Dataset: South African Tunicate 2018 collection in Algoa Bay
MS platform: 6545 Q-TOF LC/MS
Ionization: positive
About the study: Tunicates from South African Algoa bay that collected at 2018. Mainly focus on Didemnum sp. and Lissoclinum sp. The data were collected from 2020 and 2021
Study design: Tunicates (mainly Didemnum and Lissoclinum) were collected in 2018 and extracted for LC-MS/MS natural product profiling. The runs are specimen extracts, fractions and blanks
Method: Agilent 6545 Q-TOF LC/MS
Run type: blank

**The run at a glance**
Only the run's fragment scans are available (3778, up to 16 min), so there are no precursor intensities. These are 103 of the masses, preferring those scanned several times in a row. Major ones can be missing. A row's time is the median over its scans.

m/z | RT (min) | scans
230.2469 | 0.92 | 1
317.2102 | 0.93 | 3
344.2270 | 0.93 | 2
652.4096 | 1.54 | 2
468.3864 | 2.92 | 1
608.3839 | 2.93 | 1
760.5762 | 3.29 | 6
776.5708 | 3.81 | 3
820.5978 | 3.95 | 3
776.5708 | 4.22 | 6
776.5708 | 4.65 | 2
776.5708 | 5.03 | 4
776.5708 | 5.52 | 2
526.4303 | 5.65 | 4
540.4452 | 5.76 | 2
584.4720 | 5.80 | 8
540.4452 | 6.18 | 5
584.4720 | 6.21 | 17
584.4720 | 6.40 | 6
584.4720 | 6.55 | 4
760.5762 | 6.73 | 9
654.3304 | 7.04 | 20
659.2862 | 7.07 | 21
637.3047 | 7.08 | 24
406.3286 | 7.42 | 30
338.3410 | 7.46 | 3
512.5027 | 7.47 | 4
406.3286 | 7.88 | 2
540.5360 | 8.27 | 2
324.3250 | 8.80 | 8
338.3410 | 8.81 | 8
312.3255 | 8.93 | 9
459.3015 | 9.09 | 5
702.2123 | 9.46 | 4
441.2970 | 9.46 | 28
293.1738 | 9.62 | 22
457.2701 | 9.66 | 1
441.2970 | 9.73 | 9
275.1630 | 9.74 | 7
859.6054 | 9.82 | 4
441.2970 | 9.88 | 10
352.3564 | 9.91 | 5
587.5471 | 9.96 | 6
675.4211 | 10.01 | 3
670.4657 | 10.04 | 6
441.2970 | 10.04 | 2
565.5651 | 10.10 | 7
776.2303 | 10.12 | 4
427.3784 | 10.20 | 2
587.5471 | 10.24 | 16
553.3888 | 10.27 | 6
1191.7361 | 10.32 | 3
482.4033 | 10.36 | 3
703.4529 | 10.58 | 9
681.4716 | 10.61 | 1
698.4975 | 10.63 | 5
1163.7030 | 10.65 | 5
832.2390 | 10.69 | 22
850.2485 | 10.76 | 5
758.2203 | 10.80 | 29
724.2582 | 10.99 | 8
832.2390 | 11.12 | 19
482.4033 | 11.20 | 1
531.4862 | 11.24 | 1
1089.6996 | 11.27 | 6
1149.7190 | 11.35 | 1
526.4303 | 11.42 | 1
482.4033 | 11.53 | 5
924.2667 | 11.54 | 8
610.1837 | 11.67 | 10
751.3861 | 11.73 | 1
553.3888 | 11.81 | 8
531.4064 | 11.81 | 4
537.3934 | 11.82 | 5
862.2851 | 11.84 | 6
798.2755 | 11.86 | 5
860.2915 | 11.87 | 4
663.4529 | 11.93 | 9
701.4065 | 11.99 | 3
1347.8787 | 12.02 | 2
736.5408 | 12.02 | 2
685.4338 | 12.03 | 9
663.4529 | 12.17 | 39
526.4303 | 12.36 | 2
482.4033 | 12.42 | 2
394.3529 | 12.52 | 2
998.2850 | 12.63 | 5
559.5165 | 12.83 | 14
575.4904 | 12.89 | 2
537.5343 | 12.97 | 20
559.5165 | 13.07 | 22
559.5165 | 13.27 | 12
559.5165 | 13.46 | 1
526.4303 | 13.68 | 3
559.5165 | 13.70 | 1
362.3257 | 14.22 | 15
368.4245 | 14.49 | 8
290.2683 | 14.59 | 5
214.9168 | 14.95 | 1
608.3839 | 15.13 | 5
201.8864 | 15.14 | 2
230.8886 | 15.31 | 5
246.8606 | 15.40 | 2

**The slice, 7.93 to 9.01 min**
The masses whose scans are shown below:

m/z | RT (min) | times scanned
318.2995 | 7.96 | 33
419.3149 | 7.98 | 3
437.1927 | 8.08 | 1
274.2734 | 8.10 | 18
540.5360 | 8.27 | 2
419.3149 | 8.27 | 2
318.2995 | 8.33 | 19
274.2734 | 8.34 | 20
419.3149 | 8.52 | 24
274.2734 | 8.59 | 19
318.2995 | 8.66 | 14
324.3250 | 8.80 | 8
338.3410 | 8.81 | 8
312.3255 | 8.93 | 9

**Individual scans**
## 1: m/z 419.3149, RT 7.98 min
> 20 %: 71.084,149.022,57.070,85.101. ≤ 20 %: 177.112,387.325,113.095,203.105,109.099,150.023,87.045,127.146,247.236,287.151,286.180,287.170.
The ion is C26H43O4+. This scan alone may not settle the call.

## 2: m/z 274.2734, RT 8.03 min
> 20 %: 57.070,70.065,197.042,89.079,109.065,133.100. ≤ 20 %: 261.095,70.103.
The ion is C16H36NO2+. (p = 0.99). Class: Fatty Acyls.
Fragment ions: 57.070 = C4H9+; 70.065 = C4H8N+

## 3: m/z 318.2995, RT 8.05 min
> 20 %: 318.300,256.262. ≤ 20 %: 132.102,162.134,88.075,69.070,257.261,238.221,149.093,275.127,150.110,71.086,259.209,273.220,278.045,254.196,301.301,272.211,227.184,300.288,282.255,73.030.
Best ion formula, uncertain: C18H40NO3+.

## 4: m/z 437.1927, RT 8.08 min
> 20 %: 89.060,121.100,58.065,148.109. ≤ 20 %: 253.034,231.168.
Best ion formula, uncertain: C24H30NaO6+. This scan alone may not settle the call. (p = 0.68).
Ranked candidates for C24H30O6 [M+Na]+: Eplerenone, COC(=O)C1CC2=CC(=O)CCC2(C)C23OC2CC2(C)C(CCC24CCC(=O)O4)C13 (28%); not listed (72%)

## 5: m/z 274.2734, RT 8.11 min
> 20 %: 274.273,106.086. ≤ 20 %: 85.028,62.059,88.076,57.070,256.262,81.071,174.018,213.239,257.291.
Ion C16H36NO2+, likely [M+H]+ of C16H35NO2; structure open. (p = 0.95).
Ranked candidates: Lauryldiethanolamine, CCCCCCCCCCCCN(CCO)CCO as [M+H]+ (29%); Palmitic acid, CCCCCCCCCCCCCCCC(=O)O as [M+NH4]+ (7%); not listed (64%)
Fragment ions: 57.070 = C4H9+; 88.076 = C4H10NO+ (C12H26O lost); 106.086 = C4H12NO2+ (C12H24 lost); 256.262 = C16H34NO+ (H2O lost); 274.273 = C16H36NO2+ (precursor)

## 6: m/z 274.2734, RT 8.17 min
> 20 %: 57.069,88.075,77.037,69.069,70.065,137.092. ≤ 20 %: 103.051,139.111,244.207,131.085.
Ion C16H36NO2+, likely [M+H]+ of C16H35NO2; structure open. (p = 0.92).
Ranked candidates: Lauryldiethanolamine, CCCCCCCCCCCCN(CCO)CCO as [M+H]+ (29%); Palmitic acid, CCCCCCCCCCCCCCCC(=O)O as [M+NH4]+ (13%); not listed (58%)
Fragment ions: 57.069 = C4H9+; 69.069 = C5H9+; 70.065 = C4H8N+; 88.075 = C4H10NO+ (C12H26O lost); 139.111 = C9H15O+

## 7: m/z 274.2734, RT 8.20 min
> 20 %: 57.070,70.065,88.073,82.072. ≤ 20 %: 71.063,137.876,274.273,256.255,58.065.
The ion is C16H36NO2+. (p = 0.99).
Ranked candidates: Lauryldiethanolamine, CCCCCCCCCCCCN(CCO)CCO as [M+H]+ (21%); 2-[2-ethyldecyl(2-hydroxyethyl)amino]ethanol, CCCCCCCCC(CC)CN(CCO)CCO as [M+H]+ (5%); Palmitic acid, CCCCCCCCCCCCCCCC(=O)O as [M+NH4]+ (4%); not listed (70%)
Fragment ions: 57.070 = C4H9+; 70.065 = C4H8N+; 274.273 = C16H36NO2+ (precursor)

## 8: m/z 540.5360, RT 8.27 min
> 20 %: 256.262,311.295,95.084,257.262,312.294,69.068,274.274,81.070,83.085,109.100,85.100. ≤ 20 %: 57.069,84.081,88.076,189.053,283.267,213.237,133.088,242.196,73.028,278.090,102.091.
Best ion formula, uncertain: C34H70NO3+.

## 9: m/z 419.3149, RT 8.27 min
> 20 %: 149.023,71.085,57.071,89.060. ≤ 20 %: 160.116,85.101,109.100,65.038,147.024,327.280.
[M+H]+ of Diisononyl phthalate (C26H42O4); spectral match. CC(C)CCCCCCOC(=O)c1ccccc1C(=O)OCCCCCCC(C)C Isomers are not excluded.
Fragment ions: 65.038 = C5H5+; 71.085 = C5H11+; 85.101 = C6H13+; 149.023 = C8H5O3+

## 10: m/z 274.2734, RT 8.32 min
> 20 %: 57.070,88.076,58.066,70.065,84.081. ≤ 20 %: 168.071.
The ion is C16H36NO2+. (p = 0.99).
Ranked candidates: Lauryldiethanolamine, CCCCCCCCCCCCN(CCO)CCO as [M+H]+ (10%); 2-[2-ethyldecyl(2-hydroxyethyl)amino]ethanol, CCCCCCCCC(CC)CN(CCO)CCO as [M+H]+ (5%); Palmitic acid, CCCCCCCCCCCCCCCC(=O)O as [M+NH4]+ (4%); not listed (81%)
Fragment ions: 57.070 = C4H9+; 58.066 = C3H8N+; 70.065 = C4H8N+; 84.081 = C5H10N+; 88.076 = C4H10NO+ (C12H26O lost)

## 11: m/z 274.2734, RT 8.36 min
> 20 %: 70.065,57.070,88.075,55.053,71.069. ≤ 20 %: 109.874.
The ion is C16H36NO2+. (p = 0.99).
Ranked candidates: Lauryldiethanolamine, CCCCCCCCCCCCN(CCO)CCO as [M+H]+ (11%); 2-[2-ethyldecyl(2-hydroxyethyl)amino]ethanol, CCCCCCCCC(CC)CN(CCO)CCO as [M+H]+ (5%); Palmitic acid, CCCCCCCCCCCCCCCC(=O)O as [M+NH4]+ (4%); not listed (80%)
Fragment ions: 57.070 = C4H9+; 70.065 = C4H8N+; 88.075 = C4H10NO+ (C12H26O lost)

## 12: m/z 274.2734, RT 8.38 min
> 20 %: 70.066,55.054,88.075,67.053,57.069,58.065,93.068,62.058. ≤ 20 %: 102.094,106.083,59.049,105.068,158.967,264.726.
The ion is C16H36NO2+. (p = 0.99).
Ranked candidates: Lauryldiethanolamine, CCCCCCCCCCCCN(CCO)CCO as [M+H]+ (10%); 2-[2-ethyldecyl(2-hydroxyethyl)amino]ethanol, CCCCCCCCC(CC)CN(CCO)CCO as [M+H]+ (5%); Palmitic acid, CCCCCCCCCCCCCCCC(=O)O as [M+NH4]+ (4%); not listed (81%)
Fragment ions: 55.054 = C4H7+; 57.069 = C4H9+; 58.065 = C3H8N+; 59.049 = C3H7O+; 70.066 = C4H8N+; 88.075 = C4H10NO+ (C12H26O lost)

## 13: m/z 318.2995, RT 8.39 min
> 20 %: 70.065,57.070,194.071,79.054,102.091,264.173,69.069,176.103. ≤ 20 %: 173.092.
The ion is C18H40NO3+. (p = 0.94).
Fragment ions: 57.070 = C4H9+; 69.069 = C5H9+; 79.054 = C6H7+

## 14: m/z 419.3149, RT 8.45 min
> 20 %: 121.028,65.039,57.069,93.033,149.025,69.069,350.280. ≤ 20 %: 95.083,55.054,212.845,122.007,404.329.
Ion C26H43O4+, likely [M+H]+ of C26H42O4; structure open. (p = 0.96). Class: Benzene and substituted derivatives.
Fragment ions: 55.054 = C4H7+; 57.069 = C4H9+; 65.039 = C5H5+; 69.069 = C5H9+; 93.033 = C6H5O+; 121.028 = C7H5O2+; 350.280 = C22H38O3+•

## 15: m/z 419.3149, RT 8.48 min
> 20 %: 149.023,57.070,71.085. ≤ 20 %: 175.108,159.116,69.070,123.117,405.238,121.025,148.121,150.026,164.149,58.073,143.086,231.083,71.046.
Ion C26H43O4+, likely [M+H]+ of C26H42O4; structure open. (p = 0.95). Class: Benzene and substituted derivatives.
Fragment ions: 57.070 = C4H9+; 69.070 = C5H9+; 71.085 = C5H11+; 123.117 = C9H15+; 143.086 = C11H11+; 149.023 = C8H5O3+; 159.116 = C12H15+

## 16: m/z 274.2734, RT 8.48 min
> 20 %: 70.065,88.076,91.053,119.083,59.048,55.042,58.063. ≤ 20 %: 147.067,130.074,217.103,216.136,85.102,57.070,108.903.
Ion C16H36NO2+, likely [M+H]+ of C16H35NO2; structure open. (p = 0.94).
Ranked candidates: Lauryldiethanolamine, CCCCCCCCCCCCN(CCO)CCO as [M+H]+ (44%); Palmitic acid, CCCCCCCCCCCCCCCC(=O)O as [M+NH4]+ (7%); not listed (49%)
Fragment ions: 57.070 = C4H9+; 70.065 = C4H8N+; 85.102 = C6H13+ (C10H23NO2 lost); 88.076 = C4H10NO+ (C12H26O lost)

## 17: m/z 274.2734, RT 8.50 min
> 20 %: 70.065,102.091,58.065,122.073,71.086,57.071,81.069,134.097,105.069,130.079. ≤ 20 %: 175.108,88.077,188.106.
Ion C16H36NO2+, likely [M+H]+ of C16H35NO2; structure open. (p = 0.92). Class: Fatty Acyls.
Ranked candidates: Lauryldiethanolamine, CCCCCCCCCCCCN(CCO)CCO as [M+H]+ (44%); Palmitic acid, CCCCCCCCCCCCCCCC(=O)O as [M+NH4]+ (14%); not listed (42%)
Fragment ions: 58.065 = C3H8N+; 70.065 = C4H8N+; 71.086 = C5H11+; 81.069 = C6H9+; 102.091 = C5H12NO+ (C11H24O lost)

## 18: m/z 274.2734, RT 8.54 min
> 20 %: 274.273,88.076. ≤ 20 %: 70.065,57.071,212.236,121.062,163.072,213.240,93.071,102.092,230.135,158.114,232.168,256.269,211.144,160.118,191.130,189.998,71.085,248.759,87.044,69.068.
Ion C16H36NO2+, likely [M+H]+ of C16H35NO2; structure open.

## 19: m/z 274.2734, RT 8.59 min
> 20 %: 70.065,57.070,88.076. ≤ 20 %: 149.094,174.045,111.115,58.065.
The ion is C16H36NO2+. (p = 0.99).
Ranked candidates: Lauryldiethanolamine, CCCCCCCCCCCCN(CCO)CCO as [M+H]+ (21%); 2-[2-ethyldecyl(2-hydroxyethyl)amino]ethanol, CCCCCCCCC(CC)CN(CCO)CCO as [M+H]+ (5%); Palmitic acid, CCCCCCCCCCCCCCCC(=O)O as [M+NH4]+ (4%); not listed (70%)
Fragment ions: 57.070 = C4H9+; 58.065 = C3H8N+; 70.065 = C4H8N+; 88.076 = C4H10NO+ (C12H26O lost)

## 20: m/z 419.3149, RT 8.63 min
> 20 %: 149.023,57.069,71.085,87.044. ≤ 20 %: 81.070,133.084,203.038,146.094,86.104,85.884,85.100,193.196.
Ion C26H43O4+, likely [M+H]+ of C26H42O4; structure open. (p = 0.95). Class: Benzene and substituted derivatives.
Fragment ions: 57.069 = C4H9+; 71.085 = C5H11+; 81.070 = C6H9+; 85.100 = C6H13+; 87.044 = C4H7O2+; 149.023 = C8H5O3+

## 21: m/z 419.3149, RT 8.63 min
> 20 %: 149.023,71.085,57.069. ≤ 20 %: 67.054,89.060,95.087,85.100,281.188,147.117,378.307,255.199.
C26H42O4, [M+H]+: Diisononyl phthalate or an isomer (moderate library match). C(CCCCOC(=O)c1ccccc1C(=O)OCCCCCCC(C)C)CC(C)C The spectrum does not separate it from Maxacalcitol (C=C1C(=CC=C2CCCC3(C)C2CCC3C(C)OCCC(C)(C)O)CC(O)CC1O). Belongs to Benzenoids / Benzene and substituted derivatives.
Fragment ions: 57.069 = C4H9+; 71.085 = C5H11+; 85.100 = C6H13+; 149.023 = C8H5O3+

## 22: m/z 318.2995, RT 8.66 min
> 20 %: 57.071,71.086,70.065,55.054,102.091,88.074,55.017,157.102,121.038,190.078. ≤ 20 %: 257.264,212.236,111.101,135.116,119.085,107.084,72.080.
The ion is C18H40NO3+. (p = 0.91).
Fragment ions: 55.017 = C3H3O+; 55.054 = C4H7+; 57.071 = C4H9+; 70.065 = C4H8N+; 71.086 = C5H11+; 72.080 = C4H10N+; 102.091 = C5H12NO+; 119.085 = C9H11+

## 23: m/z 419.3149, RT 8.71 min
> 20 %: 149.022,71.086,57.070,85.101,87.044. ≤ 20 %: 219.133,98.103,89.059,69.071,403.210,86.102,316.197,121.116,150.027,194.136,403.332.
Candidate ion formulas, none certain: C26H43O4+, score 0.81. Under C26H43O4+: fragments: 149.022 C8H5O3+, 87.044 C4H7O2+, 85.101 C6H13+, 71.086 C5H11+, 69.071 C5H9+, 57.070 C4H9+. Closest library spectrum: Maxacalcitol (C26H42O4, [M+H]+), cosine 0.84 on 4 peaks; too weak to name it.

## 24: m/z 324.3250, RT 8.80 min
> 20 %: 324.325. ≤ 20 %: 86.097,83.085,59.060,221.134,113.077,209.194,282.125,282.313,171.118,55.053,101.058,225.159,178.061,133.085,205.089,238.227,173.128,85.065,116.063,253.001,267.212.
The ion is C21H42NO+. This scan alone may not settle the call.

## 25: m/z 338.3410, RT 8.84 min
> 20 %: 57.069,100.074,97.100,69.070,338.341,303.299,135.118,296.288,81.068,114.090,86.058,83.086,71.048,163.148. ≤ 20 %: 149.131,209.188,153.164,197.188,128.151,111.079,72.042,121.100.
The ion is C22H44NO+.

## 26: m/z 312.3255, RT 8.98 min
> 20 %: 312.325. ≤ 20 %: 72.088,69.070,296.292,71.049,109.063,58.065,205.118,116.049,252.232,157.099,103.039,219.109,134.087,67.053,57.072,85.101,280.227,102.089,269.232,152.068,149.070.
The ion is C20H42NO+. This scan alone may not settle the call.

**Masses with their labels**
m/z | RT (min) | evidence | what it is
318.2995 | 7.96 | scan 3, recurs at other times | tentatively C18H40NO3+ (perhaps background, or a peak's tail)
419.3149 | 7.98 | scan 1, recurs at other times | probably C26H43O4+ (perhaps background, or a peak's tail)
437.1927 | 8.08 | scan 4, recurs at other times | tentatively C24H30NaO6+ (perhaps background, or a peak's tail)
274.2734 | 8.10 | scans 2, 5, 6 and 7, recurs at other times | probably C16H35NO2 [M+H]+ (perhaps background, or a peak's tail)
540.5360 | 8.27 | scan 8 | tentatively C34H70NO3+
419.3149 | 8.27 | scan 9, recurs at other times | putatively Diisononyl phthalate or an isomer, C26H42O4 [M+H]+, usually a lab contaminant (perhaps background, or a peak's tail)
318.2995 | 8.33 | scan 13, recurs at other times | C18H40NO3+ (perhaps background, or a peak's tail)
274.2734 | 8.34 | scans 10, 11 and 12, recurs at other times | C16H36NO2+ (perhaps background, or a peak's tail)
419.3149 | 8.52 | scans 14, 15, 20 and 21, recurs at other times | tentatively Diisononyl phthalate or an isomer, C26H42O4 [M+H]+, usually a lab contaminant (perhaps background, or a peak's tail)
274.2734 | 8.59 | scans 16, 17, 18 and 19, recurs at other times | probably C16H35NO2 [M+H]+ (perhaps background, or a peak's tail)
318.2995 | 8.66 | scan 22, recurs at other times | C18H40NO3+ (perhaps background, or a peak's tail)
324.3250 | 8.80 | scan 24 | probably C21H42NO+
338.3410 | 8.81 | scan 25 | probably C22H44NO+
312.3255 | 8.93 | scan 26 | probably C20H42NO+